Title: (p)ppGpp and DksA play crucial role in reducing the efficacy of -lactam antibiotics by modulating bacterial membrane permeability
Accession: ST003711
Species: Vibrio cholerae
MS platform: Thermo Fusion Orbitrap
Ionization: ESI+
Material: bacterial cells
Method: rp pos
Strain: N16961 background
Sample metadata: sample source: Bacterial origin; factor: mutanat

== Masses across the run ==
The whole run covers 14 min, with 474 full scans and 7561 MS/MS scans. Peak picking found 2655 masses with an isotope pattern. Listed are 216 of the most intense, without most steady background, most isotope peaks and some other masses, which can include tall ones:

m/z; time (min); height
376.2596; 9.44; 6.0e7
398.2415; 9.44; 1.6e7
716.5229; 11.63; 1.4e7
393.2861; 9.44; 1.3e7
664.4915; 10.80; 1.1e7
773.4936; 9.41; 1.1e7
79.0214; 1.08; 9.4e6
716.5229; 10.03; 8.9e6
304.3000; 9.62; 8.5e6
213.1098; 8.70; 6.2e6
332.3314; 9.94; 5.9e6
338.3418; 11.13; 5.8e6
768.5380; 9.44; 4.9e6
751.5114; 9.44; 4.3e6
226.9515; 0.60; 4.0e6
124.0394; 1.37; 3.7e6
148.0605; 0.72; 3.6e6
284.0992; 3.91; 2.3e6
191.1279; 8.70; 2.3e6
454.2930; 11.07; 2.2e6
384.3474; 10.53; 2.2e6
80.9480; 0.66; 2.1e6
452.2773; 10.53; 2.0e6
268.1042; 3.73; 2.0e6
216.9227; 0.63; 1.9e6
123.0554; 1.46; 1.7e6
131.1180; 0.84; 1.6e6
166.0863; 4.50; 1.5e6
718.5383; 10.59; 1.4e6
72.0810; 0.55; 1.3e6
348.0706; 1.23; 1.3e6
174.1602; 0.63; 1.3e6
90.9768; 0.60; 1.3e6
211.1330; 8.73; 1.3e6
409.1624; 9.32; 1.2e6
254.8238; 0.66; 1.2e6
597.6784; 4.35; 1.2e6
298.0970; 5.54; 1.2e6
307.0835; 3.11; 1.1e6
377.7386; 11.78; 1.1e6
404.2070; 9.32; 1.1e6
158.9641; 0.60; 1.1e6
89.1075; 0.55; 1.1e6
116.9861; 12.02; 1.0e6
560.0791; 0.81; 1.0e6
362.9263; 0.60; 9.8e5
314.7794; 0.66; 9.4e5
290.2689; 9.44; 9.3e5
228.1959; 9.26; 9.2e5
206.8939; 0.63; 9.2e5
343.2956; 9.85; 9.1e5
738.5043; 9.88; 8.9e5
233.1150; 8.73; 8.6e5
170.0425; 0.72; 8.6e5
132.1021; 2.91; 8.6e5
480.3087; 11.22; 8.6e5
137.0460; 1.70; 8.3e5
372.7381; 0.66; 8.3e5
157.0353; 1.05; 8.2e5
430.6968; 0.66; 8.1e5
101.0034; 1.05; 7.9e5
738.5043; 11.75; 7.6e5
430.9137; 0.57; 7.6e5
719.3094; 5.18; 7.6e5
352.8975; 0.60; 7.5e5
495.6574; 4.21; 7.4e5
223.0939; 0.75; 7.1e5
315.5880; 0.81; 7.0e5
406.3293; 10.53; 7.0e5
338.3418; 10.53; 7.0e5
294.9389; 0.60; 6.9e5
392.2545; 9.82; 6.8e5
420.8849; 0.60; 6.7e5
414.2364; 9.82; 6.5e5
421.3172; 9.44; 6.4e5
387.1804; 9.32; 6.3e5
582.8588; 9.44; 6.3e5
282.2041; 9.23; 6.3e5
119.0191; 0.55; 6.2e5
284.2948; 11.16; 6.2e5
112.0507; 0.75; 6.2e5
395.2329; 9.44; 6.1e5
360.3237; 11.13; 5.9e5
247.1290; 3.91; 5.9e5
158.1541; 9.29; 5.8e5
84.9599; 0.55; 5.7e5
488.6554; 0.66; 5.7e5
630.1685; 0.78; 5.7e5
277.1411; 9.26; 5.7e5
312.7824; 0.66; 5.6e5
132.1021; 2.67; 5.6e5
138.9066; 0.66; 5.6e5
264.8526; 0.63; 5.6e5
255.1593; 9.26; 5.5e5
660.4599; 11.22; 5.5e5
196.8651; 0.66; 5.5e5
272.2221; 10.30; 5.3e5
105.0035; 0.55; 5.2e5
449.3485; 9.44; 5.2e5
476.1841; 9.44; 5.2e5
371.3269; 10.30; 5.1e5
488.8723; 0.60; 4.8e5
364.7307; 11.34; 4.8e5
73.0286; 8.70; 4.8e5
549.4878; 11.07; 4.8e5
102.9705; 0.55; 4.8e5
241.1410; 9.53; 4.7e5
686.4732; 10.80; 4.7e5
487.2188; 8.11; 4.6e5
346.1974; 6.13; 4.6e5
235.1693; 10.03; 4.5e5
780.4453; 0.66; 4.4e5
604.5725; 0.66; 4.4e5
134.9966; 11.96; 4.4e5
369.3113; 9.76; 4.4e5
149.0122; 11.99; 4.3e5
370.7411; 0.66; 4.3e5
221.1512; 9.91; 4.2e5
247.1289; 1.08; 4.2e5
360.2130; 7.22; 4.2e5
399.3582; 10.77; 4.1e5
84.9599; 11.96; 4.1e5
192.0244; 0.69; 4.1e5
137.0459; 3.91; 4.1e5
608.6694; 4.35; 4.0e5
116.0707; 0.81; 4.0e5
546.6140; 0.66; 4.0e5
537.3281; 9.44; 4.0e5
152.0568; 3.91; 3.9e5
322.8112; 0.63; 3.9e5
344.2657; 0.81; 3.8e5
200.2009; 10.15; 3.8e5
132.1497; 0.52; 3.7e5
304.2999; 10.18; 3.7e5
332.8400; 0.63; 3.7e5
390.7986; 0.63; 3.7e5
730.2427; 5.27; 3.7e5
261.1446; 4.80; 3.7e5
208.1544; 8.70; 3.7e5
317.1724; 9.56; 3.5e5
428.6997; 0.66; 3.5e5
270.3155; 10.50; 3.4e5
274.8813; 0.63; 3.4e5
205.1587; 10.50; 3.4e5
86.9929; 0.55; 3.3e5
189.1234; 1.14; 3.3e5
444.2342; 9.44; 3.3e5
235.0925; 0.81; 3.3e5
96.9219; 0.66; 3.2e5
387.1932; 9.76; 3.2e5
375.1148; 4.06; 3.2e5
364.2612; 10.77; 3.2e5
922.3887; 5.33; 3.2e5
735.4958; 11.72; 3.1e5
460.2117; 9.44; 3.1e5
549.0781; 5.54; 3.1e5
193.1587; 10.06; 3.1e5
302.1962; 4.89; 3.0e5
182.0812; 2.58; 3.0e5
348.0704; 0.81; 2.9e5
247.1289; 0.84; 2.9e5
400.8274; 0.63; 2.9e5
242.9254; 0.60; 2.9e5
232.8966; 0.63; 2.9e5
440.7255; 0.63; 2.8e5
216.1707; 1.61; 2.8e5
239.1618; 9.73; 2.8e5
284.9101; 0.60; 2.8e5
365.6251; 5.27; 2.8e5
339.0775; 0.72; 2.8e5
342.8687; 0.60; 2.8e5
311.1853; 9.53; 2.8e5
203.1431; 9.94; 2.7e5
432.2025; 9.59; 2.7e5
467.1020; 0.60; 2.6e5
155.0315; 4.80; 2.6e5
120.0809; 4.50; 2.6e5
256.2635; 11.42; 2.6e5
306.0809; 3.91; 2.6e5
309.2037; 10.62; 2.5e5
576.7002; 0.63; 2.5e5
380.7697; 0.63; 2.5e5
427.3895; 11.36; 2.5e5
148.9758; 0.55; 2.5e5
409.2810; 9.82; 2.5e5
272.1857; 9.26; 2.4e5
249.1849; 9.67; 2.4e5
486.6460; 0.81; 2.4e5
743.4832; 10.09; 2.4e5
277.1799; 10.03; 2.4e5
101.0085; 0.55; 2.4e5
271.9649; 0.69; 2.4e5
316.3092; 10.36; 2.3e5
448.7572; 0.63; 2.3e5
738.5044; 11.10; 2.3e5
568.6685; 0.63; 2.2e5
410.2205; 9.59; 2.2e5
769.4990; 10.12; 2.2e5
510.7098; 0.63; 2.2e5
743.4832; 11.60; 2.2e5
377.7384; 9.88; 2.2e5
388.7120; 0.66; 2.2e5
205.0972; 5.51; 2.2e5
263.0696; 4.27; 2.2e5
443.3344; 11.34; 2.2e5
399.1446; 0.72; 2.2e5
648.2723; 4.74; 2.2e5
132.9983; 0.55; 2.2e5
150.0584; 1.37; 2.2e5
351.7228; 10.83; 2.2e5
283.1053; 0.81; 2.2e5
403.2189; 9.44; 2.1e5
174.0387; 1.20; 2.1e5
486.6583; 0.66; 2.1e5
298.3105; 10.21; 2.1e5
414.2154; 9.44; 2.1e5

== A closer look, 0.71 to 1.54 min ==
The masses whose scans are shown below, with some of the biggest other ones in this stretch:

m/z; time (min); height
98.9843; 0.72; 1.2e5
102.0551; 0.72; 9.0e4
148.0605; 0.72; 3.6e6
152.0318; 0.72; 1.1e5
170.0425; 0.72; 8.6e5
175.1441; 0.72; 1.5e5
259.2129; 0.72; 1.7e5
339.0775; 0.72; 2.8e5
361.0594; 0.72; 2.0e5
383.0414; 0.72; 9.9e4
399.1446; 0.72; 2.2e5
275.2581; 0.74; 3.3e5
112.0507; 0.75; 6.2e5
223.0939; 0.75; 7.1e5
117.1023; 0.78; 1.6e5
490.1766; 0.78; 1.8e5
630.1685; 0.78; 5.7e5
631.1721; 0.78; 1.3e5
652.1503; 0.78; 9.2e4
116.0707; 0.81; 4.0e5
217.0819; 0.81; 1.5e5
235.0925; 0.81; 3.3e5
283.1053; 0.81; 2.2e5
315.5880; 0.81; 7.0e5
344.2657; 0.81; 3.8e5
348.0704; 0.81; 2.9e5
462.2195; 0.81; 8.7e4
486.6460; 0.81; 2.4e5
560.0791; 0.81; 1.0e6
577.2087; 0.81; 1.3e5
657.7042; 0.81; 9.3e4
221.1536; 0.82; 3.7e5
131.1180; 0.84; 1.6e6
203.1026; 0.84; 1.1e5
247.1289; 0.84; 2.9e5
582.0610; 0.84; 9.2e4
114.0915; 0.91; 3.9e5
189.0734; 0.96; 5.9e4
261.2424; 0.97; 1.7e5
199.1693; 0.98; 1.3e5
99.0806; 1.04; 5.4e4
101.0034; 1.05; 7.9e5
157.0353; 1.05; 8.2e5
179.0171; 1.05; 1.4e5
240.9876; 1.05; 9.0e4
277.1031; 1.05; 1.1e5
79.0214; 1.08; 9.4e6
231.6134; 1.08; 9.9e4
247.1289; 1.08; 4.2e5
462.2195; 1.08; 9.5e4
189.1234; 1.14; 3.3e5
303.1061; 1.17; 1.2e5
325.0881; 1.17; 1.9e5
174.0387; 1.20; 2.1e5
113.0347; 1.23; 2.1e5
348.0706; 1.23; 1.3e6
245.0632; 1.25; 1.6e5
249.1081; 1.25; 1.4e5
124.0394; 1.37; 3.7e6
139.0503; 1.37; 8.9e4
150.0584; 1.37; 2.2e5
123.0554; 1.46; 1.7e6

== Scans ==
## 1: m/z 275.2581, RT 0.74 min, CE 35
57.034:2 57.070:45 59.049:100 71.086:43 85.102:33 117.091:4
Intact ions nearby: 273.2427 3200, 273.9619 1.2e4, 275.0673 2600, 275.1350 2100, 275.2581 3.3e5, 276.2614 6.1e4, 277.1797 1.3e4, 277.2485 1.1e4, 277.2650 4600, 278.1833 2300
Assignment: C16H35O3+; most likely C16H34O3 as [M+H]+. No structure assigned.
Chance of each structure for C16H34O3 [M+H]+:
  0.11 1-(1-decoxypropan-2-yloxy)propan-2-ol, CCCCCCCCCCOCC(C)OCC(C)O
  0.08 CC(C)CCCC(C)CCOCC(C)OCC(C)O (in silico)
  0.81 not listed
Peak assignments:
  57.070 C4H9+
  59.049 C3H7O+
  71.086 C5H11+
  85.102 C6H13+
  117.091 C6H13O2+

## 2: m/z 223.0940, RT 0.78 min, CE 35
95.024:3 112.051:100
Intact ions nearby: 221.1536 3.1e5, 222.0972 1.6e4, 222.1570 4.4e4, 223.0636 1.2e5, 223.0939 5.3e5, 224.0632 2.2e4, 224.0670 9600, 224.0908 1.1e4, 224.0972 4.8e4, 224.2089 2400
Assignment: Composition C8H11N6O2+; not identified further. Class: Diazines.
Peak assignments:
  112.051 C4H6N3O+

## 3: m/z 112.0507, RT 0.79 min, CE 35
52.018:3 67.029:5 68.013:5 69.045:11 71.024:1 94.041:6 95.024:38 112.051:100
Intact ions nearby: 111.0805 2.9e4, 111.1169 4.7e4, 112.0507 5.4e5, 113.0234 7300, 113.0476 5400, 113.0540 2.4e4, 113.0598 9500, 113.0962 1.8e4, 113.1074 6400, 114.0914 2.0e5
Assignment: Comes out with scan 2, whose fragments include this mass, so it may be a piece broken off in the ion source. Without that clue: Putatively Cytosine (C4H5N3O, [M+H]+): N=c1ccnc(O)[nH]1 A positional isomer or stereoisomer could give the same spectrum.
Peak assignments:
  52.018 C3H2N+ (CH4N2O lost)
  67.029 C3H3N2+ (CH3NO lost)
  68.013 C3H2NO+ (CH4N2 lost)
  69.045 C3H5N2+ (HNCO lost)
  71.024 C2H3N2O+ (C2H3N lost)
  94.041 C4H4N3+ (H2O lost)
  95.024 C4H3N2O+ (NH3 lost)
  112.051 C4H6N3O+ precursor

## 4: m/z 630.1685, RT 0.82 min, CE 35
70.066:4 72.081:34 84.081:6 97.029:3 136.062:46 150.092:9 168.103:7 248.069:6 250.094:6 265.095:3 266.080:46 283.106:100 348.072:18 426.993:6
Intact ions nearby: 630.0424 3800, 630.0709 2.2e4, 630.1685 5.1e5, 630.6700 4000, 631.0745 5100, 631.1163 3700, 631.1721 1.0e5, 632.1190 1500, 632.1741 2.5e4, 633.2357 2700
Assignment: C19H34N7O13P2+; most likely C19H33N7O13P2 as [M+H]+. No structure assigned. Class: Purine nucleotides.
Chance of each structure for C19H33N7O13P2 [M+H]+:
  0.14 NCCCCNC1OC(COP(=O)(O)OP(=O)(O)OCC2OC(n3cnc4c(N)ncnc43)C(O)C2O)C(O)C1O (in silico)
  0.03 NCCCCNCC(=O)C(O)C(O)COP(=O)(O)OP(=O)(O)OCC1OC(n2cnc3c(N)ncnc32)C(O)C1O (in silico)
  0.83 not listed
Peak assignments:
  70.066 C4H8N+
  72.081 C4H10N+
  84.081 C5H10N+
  136.062 C5H6N5+

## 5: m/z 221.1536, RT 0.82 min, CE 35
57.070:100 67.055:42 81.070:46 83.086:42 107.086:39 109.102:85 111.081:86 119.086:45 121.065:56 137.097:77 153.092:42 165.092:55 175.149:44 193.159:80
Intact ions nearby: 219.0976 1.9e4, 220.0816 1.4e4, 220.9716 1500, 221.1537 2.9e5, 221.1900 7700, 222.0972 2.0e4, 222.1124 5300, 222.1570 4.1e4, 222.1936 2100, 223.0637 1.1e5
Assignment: Composition C14H21O2+; not identified further.
Peak assignments:
  57.070 C4H9+
  67.055 C5H7+
  81.070 C6H9+
  83.086 C6H11+
  107.086 C8H11+
  109.102 C8H13+
  111.081 C7H11O+
  119.086 C9H11+
  121.065 C8H9O+
  137.097 C9H13O+ (C5H8O lost)
  153.092 C9H13O2+ (C5H8 lost)
  165.092 C10H13O2+ (C4H8 lost)
  175.149 C13H19+ (CH2O2 lost)
  193.159 C13H21O+ (CO lost)

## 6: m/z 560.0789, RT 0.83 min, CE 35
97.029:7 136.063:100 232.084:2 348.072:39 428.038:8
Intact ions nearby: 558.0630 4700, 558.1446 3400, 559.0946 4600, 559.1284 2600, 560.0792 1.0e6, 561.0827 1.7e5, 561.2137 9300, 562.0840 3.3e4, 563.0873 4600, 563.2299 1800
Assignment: Adenosine 5'-diphosphoribose, Nc1ncnc2c1ncn2C1OC(COP(=O)(O)OP(=O)(O)OCC(O)C(O)C(O)C=O)C(O)C1O or a close isomer (C15H23N5O14P2, [M+H]+).
Chance of each structure for C15H23N5O14P2 [M+H]+:
  0.13 Adenosine 5'-diphosphoribose, Nc1ncnc2c1ncn2C1OC(COP(=O)(O)OP(=O)(O)OCC2OC(O)C(O)C2O)C(O)C1O
  0.87 not listed
Peak assignments:
  97.029 C5H5O2+
  136.063 C5H6N5+
  428.038 C10H16N5O10P2+

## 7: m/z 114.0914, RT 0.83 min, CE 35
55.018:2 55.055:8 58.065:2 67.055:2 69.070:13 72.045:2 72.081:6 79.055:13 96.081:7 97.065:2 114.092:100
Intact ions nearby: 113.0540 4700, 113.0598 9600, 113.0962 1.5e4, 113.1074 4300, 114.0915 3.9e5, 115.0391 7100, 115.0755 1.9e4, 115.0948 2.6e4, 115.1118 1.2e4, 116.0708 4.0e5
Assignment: Composition C6H12NO+; not identified further.
Peak assignments:
  55.018 C3H3O+ (C3H9N lost)
  55.055 C4H7+ (C2H5NO lost)
  58.065 C3H8N+ (C3H4O lost)
  67.055 C5H7+ (CH5NO lost)
  69.070 C5H9+ (CH3NO lost)
  72.045 C3H6NO+ (C3H6 lost)
  72.081 C4H10N+ (C2H2O lost)
  79.055 C6H7+ (H2O + NH3 lost)
  96.081 C6H10N+ (H2O lost)
  97.065 C6H9O+ (NH3 lost)
  114.092 C6H12NO+ precursor

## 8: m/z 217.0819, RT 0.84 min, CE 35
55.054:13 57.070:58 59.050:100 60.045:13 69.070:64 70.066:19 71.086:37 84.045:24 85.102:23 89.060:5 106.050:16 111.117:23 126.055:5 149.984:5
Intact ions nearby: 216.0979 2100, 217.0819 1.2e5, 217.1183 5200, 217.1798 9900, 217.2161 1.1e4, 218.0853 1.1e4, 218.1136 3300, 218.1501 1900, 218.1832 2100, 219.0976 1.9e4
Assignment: Composition C8H13N2O5+; not identified further.
Peak assignments:
  55.054 C4H7+
  57.070 C4H9+
  59.050 C3H7O+
  60.045 C2H6NO+
  69.070 C5H9+
  70.066 C4H8N+
  71.086 C5H11+
  84.045 C4H6NO+
  85.102 C6H13+
  89.060 C4H9O2+
  106.050 C3H8NO3+
  126.055 C6H8NO2+ (C2H5NO3 lost)

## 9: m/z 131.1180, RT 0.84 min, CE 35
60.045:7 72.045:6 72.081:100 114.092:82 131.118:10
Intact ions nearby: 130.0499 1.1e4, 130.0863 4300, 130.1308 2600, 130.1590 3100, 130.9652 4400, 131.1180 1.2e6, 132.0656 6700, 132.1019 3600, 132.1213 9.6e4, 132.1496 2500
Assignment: N-acetylputrescine, CC(=O)NCCCCN; C6H14N2O, [M+H]+. No standard was run. Class: Carboximidic acids and derivatives.
Chance of each structure for C6H14N2O [M+H]+:
  1.00 N-acetylputrescine, CC(=O)NCCCCN
  0.00 not listed
Peak assignments:
  60.045 C2H6NO+ (C4H9N lost)
  72.045 C3H6NO+ (C3H9N lost)
  72.081 C4H10N+ (C2H5NO lost)
  114.092 C6H12NO+ (NH3 lost)
  131.118 C6H15N2O+ precursor

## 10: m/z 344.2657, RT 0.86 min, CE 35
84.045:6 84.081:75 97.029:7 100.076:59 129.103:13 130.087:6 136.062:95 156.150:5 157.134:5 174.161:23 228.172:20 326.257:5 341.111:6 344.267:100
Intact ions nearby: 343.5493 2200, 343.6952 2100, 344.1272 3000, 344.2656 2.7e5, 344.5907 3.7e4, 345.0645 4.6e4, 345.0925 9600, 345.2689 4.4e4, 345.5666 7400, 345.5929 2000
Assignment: Formula only (level 4): C16H33N5O3, [M+H]+.
Peak assignments:
  84.045 C4H6NO+
  84.081 C5H10N+
  97.029 C5H5O2+
  100.076 C5H10NO+
  129.103 C6H13N2O+
  130.087 C6H12NO2+
  136.062 C5H6N5+
  156.150 C8H18N3+
  157.134 C8H17N2O+
  174.161 C8H20N3O+
  228.172 C11H22N3O2+
  326.257 C16H32N5O2+ (H2O lost)
  344.267 C16H34N5O3+ precursor

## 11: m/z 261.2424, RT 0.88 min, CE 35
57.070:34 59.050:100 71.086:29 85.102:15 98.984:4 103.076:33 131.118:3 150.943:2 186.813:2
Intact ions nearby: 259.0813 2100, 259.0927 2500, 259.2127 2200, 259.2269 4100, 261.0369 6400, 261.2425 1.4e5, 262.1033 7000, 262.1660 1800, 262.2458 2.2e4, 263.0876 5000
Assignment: C15H33O3+; most likely C15H32O3 as [M+H]+. No structure assigned. Class: Organooxygen compounds.
Chance of each structure for C15H32O3 [M+H]+:
  0.45 1-[2-(2-methoxyethoxy)ethoxy]decane, CCCCCCCCCCOCCOCCOC
  0.55 not listed
Peak assignments:
  57.070 C4H9+
  59.050 C3H7O+
  71.086 C5H11+
  85.102 C6H13+
  103.076 C5H11O2+

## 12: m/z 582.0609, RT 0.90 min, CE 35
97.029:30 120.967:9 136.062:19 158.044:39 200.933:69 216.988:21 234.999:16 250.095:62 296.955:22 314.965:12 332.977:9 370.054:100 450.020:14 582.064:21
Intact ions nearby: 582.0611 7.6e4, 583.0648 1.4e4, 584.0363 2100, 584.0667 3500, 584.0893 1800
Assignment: Comes out with scan 6, and the two masses fit one molecule, C15H23N5O14P2, as [M+H]+ there and [M+Na]+ here. Adenosine 5'-diphosphoribose, Nc1ncnc2c1ncn2C1OC(COP(=O)(O)OP(=O)(O)OCC2OC(O)C(O)C2O)C(O)C1O or a close isomer (C15H23N5O14P2, [M+Na]+). Class: Purine nucleotides.
Chance of each structure for C15H23N5O14P2 [M+Na]+:
  0.42 Adenosine 5'-diphosphoribose, Nc1ncnc2c1ncn2C1OC(COP(=O)(O)OP(=O)(O)OCC2OC(O)C(O)C2O)C(O)C1O
  0.58 not listed
Peak assignments:
  97.029 C5H5O2+
  136.062 C5H6N5+
  158.044 C5H5N5Na+
  216.988 C5H7NaO6P+
  234.999 C5H9NaO7P+
  450.020 C10H15N5NaO10P2+
  582.064 C15H23N5NaO14P2+ precursor

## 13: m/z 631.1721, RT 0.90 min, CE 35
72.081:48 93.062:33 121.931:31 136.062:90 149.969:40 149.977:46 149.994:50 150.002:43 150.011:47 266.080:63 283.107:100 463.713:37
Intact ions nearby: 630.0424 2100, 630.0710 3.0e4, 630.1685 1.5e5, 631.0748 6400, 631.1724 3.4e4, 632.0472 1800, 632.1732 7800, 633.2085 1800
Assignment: C19H34N7O13P2+; most likely C19H33N7O13P2 as [M+H]+. No structure assigned. Class: Purine nucleotides. The selected precursor is its M+1 isotope peak.

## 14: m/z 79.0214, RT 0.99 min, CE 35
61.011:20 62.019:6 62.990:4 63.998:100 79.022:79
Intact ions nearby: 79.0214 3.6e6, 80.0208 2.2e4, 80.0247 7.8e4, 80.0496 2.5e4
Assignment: [M+H]+ of C2H6OS; probably Dimethyl sulfoxide, C[S+](C)[O-] or a near isomer.
Chance of each structure for C2H6OS [M+H]+:
  0.45 Dimethyl sulfoxide, C[S+](C)[O-]
  0.55 not listed
Peak assignments:
  61.011 C2H5S+ (H2O lost)
  62.990 CH3OS+ (CH4 lost)
  79.022 C2H7OS+ precursor

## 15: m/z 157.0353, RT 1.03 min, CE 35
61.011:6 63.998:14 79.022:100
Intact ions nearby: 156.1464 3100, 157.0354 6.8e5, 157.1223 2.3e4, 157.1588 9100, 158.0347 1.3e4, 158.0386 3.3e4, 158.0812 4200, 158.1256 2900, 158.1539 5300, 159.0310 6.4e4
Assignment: Appears at about the same time as scan 14, and the two masses fit one molecule, C2H6OS, as [M+H]+ there and [2M+H]+ here. That would make the ion C4H13O2S2+.
Peak assignments:
  61.011 C2H5S+
  79.022 C2H7OS+ (C2H6OS lost)

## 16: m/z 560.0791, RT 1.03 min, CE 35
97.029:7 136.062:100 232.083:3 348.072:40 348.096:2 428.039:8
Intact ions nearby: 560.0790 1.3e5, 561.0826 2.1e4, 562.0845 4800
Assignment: Adenosine 5'-diphosphoribose, Nc1ncnc2c1ncn2C1OC(COP(=O)(O)OP(=O)(O)OCC(O)C(O)C(O)C=O)C(O)C1O or a close isomer (C15H23N5O14P2, [M+H]+).
Chance of each structure for C15H23N5O14P2 [M+H]+:
  0.13 Adenosine 5'-diphosphoribose, Nc1ncnc2c1ncn2C1OC(COP(=O)(O)OP(=O)(O)OCC2OC(O)C(O)C2O)C(O)C1O
  0.87 not listed
Peak assignments:
  97.029 C5H5O2+
  136.062 C5H6N5+
  428.039 C10H16N5O10P2+

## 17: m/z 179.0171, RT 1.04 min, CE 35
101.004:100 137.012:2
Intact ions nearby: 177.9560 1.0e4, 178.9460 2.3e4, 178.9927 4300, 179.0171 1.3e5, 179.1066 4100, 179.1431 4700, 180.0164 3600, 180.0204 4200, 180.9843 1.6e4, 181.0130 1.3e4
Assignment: Comes out with scan 14, and the two masses fit one molecule, C2H6OS, as [M+H]+ there and [2M+Na]+ here. So this ion is probably C4H12NaO2S2+.
Peak assignments:
  101.004 C2H6NaOS+ (C2H6OS lost)

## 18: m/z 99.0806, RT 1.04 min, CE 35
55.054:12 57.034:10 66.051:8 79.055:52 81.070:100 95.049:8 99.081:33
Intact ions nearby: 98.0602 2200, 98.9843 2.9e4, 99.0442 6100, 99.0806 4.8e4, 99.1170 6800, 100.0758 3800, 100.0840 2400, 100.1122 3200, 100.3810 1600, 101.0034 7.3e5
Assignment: C6H11O+; most likely C6H10O as [M+H]+. No structure assigned.
Chance of each structure for C6H10O [M+H]+:
  0.12 Cyclohexanone, O=C1CCCCC1
  0.06 4-Hexenal, CC=CCCC=O
  0.03 5-Hexene-2-one, C=CCCC(C)=O
  0.79 not listed
Peak assignments:
  55.054 C4H7+ (C2H4O lost)
  57.034 C3H5O+ (C3H6 lost)
  81.070 C6H9+ (H2O lost)
  99.081 C6H11O+ precursor

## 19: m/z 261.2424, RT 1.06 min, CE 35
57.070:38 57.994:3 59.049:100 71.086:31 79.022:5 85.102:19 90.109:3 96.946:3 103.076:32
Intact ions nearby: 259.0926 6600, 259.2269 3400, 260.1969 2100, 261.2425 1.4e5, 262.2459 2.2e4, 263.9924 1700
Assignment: C15H33O3+; most likely C15H32O3 as [M+H]+. No structure assigned. Class: Organooxygen compounds.
Chance of each structure for C15H32O3 [M+H]+:
  0.45 1-[2-(2-methoxyethoxy)ethoxy]decane, CCCCCCCCCCOCCOCCOC
  0.55 not listed
Peak assignments:
  57.070 C4H9+
  59.049 C3H7O+
  71.086 C5H11+
  85.102 C6H13+
  103.076 C5H11O2+

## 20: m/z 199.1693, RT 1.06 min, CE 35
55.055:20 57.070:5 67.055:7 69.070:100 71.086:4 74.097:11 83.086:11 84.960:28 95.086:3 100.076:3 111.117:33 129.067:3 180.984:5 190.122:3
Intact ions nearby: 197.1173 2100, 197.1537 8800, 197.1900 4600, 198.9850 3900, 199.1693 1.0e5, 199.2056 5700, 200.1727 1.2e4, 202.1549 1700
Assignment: Composition C12H23O2+; not identified further.
Chance of each structure:
  0.16 CC(C)C(=O)OCC(C)(C)C(O)C(C)C as [M+H-H2O]+
  0.07 (1-hydroxy-2,2,4-trimethylpentan-3-yl) 2-methylpropanoate, CC(C)C(=O)OC(C(C)C)C(C)(C)CO as [M+H-H2O]+
  0.04 [(Z)-oct-5-enyl] 2-methylpropanoate, CCC=CCCCCOC(=O)C(C)C as [M+H]+
  0.73 not listed
Peak assignments:
  55.055 C4H7+
  57.070 C4H9+
  67.055 C5H7+
  69.070 C5H9+
  71.086 C5H11+
  83.086 C6H11+
  111.117 C8H15+ (C4H8O2 lost)

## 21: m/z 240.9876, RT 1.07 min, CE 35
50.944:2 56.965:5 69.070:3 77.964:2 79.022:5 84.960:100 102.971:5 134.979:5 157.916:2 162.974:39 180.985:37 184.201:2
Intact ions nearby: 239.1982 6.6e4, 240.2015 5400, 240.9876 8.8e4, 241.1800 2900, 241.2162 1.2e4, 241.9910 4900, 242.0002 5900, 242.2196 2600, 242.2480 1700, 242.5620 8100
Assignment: Reads as inorganic or metal-containing ion.

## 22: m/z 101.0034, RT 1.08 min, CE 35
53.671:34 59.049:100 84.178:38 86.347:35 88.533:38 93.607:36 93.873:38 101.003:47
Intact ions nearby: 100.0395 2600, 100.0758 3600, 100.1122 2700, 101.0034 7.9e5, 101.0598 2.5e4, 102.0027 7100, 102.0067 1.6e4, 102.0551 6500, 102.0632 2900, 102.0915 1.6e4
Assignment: Appears at about the same time as scan 14, and the two masses fit one molecule, C2H6OS, as [M+H]+ there and [M+Na]+ here. That would make the ion C2H6NaOS+.

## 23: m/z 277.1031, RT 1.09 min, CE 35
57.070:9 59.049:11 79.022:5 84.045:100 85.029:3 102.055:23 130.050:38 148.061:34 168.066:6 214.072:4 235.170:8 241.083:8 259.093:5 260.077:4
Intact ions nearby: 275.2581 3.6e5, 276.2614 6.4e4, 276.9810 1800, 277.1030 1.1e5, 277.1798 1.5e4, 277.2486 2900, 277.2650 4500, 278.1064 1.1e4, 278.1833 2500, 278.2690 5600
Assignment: [M+H]+ of C10H16N2O7, probably .gamma.-Glutamyl-L-glutamic Acid, NC(CCC(=O)NC(CCC(=O)O)C(=O)O)C(=O)O. Class: Carboxylic acids and derivatives.
Chance of each structure for C10H16N2O7 [M+H]+:
  0.81 .gamma.-Glutamyl-L-glutamic Acid, NC(CCC(=O)NC(CCC(=O)O)C(=O)O)C(=O)O
  0.05 Glu-glu, NC(CCC(=O)O)C(=O)NC(CCC(=O)O)C(=O)O
  0.14 not listed
Peak assignments:
  57.070 C4H9+
  59.049 C3H7O+
  84.045 C4H6NO+
  102.055 C4H8NO2+
  130.050 C5H8NO3+
  148.061 C5H10NO4+
  168.066 C8H10NO3+
  214.072 C9H12NO5+ (CH5NO2 lost)
  241.083 C10H13N2O5+ (2 H2O lost)
  259.093 C10H15N2O6+ (H2O lost)

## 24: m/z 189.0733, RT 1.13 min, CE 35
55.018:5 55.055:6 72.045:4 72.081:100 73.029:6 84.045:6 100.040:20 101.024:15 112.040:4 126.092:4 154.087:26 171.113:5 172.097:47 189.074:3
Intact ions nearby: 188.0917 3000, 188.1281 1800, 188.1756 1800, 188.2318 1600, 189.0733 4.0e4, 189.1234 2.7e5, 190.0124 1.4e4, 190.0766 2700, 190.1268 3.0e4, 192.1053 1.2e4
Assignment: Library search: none. No confident formula. Low-mass fragments fit 84.045 C4H6NO+. The spectrum may be mixed.

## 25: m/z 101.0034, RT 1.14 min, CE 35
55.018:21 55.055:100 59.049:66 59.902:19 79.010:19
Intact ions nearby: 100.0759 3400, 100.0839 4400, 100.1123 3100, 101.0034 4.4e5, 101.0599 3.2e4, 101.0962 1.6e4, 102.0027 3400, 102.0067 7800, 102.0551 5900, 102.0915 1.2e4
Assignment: Elutes with scan 14, and the two masses fit one molecule, C2H6OS, as [M+H]+ there and [M+Na]+ here. So this ion is probably C2H6NaOS+.

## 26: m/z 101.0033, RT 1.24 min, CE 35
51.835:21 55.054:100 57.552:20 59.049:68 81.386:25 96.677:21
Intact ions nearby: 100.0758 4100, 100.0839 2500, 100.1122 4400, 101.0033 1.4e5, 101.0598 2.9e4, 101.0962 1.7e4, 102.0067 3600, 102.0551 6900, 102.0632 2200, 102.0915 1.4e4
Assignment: This mass peaks at the same time as that of scan 14, and together they fit one molecule, C2H6OS, as [M+H]+ there and [M+Na]+ here. The ion is then C2H6NaOS+.

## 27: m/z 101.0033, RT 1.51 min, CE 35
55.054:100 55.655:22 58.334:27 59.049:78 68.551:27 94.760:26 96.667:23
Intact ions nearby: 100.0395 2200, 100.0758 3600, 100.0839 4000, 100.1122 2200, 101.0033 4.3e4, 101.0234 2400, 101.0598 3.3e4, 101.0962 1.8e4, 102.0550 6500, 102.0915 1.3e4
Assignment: This mass peaks at the same time as that of scan 14, and the two masses fit one molecule, C2H6OS, as [M+H]+ there and [M+Na]+ here. So this ion is probably C2H6NaOS+.

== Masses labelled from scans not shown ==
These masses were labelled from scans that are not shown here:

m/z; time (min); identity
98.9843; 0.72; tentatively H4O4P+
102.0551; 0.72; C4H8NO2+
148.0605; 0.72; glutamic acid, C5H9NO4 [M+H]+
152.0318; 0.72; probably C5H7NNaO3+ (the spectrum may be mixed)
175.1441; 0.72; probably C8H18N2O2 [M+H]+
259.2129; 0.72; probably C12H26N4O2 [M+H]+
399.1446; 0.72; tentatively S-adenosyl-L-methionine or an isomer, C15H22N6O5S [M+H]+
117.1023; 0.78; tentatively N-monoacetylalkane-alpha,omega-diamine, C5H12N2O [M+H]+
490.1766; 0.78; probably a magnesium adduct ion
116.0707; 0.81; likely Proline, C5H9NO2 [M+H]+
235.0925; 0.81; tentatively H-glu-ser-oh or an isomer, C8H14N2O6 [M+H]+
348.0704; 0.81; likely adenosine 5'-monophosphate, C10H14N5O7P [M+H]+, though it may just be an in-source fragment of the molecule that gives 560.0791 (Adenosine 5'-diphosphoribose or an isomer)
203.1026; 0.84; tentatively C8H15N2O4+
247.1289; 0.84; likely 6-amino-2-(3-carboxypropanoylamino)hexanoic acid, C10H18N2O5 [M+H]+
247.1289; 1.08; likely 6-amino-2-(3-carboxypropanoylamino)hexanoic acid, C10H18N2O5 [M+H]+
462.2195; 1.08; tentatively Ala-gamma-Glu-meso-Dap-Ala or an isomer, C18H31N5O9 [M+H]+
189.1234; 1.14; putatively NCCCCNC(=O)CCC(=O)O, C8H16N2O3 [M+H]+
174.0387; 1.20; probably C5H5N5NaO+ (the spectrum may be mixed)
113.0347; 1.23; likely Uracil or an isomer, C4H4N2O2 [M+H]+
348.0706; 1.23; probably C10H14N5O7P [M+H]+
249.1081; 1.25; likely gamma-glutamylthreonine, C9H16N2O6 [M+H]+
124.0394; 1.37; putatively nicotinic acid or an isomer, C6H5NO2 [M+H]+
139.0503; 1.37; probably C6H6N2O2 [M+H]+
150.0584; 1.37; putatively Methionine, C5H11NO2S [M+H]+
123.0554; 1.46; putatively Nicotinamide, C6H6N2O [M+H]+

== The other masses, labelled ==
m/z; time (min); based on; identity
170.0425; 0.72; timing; probably [M+Na]+ of the molecule that gives 148.0605 (glutamic acid)
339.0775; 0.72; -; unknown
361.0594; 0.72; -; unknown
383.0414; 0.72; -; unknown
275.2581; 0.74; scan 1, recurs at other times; probably C16H34O3 [M+H]+ (perhaps background, or a peak's tail)
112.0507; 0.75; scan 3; putatively Cytosine, C4H5N3O [M+H]+
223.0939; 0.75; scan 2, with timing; probably [2M+H]+ of the molecule that gives 112.0507 (putatively Cytosine)
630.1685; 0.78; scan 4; probably C19H33N7O13P2 [M+H]+
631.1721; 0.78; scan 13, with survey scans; probably an isotope peak of 630.1685
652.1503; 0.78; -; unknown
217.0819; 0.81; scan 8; C8H13N2O5+
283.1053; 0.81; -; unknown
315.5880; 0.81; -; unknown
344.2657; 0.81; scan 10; probably C16H33N5O3 [M+H]+
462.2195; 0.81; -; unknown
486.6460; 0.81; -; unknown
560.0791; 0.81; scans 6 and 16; Adenosine 5'-diphosphoribose or an isomer, C15H23N5O14P2 [M+H]+
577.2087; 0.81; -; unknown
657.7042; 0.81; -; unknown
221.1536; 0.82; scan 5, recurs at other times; C14H21O2+ (perhaps background, or a peak's tail)
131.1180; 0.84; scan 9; N-acetylputrescine, C6H14N2O [M+H]+
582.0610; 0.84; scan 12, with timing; probably [M+Na]+ of the molecule that gives 560.0791 (Adenosine 5'-diphosphoribose or an isomer)
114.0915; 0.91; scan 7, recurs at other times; C6H12NO+ (perhaps background, or a peak's tail)
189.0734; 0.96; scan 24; unknown
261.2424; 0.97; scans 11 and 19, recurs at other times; probably C15H32O3 [M+H]+ (perhaps background, or a peak's tail)
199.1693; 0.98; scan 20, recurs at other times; C12H23O2+ (perhaps background, or a peak's tail)
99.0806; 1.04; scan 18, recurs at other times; probably C6H10O [M+H]+ (perhaps background, or a peak's tail)
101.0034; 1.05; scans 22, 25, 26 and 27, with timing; probably [M+Na]+ of the molecule that gives 79.0214 (likely Dimethyl sulfoxide or an isomer), usually a lab contaminant
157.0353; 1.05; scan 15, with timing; probably [2M+H]+ of the molecule that gives 79.0214 (likely Dimethyl sulfoxide or an isomer), usually a lab contaminant
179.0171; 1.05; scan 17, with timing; probably [2M+Na]+ of the molecule that gives 79.0214 (likely Dimethyl sulfoxide or an isomer), usually a lab contaminant
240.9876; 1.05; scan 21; probably an inorganic or metal-containing ion
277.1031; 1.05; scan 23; likely .gamma.-Glutamyl-L-glutamic Acid, C10H16N2O7 [M+H]+
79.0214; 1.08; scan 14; likely Dimethyl sulfoxide or an isomer, C2H6OS [M+H]+, usually a lab contaminant
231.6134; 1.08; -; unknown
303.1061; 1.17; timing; probably [2M+H]+ of the molecule that gives 174.0387 (C5H5N5O)
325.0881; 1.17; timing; probably [2M+Na]+ of the molecule that gives 174.0387 (C5H5N5O)
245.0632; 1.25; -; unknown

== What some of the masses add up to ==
- At 0.72 min, 2 masses probably come from one molecule, glutamic acid (C5H9NO4): 148.0605 [M+H]+ and 170.0425 [M+Na]+.
- At 0.75 min, 2 masses probably come from one molecule, putatively Cytosine (C4H5N3O): 112.0507 [M+H]+ and 223.0939 [2M+H]+.
- At 0.81 min, 2 masses probably come from one molecule, Adenosine 5'-diphosphoribose or an isomer (C15H23N5O14P2): 560.0791 [M+H]+ and 582.0610 [M+Na]+.
- At 1.08 min, 4 masses probably come from one molecule, likely Dimethyl sulfoxide or an isomer (C2H6OS), usually a lab contaminant: 79.0214 [M+H]+, 101.0034 [M+Na]+, 157.0353 [2M+H]+ and 179.0171 [2M+Na]+.
- At 1.20 min, 3 masses probably come from one molecule, C5H5N5O: 174.0387 [M+Na]+, 303.1061 [2M+H]+ and 325.0881 [2M+Na]+.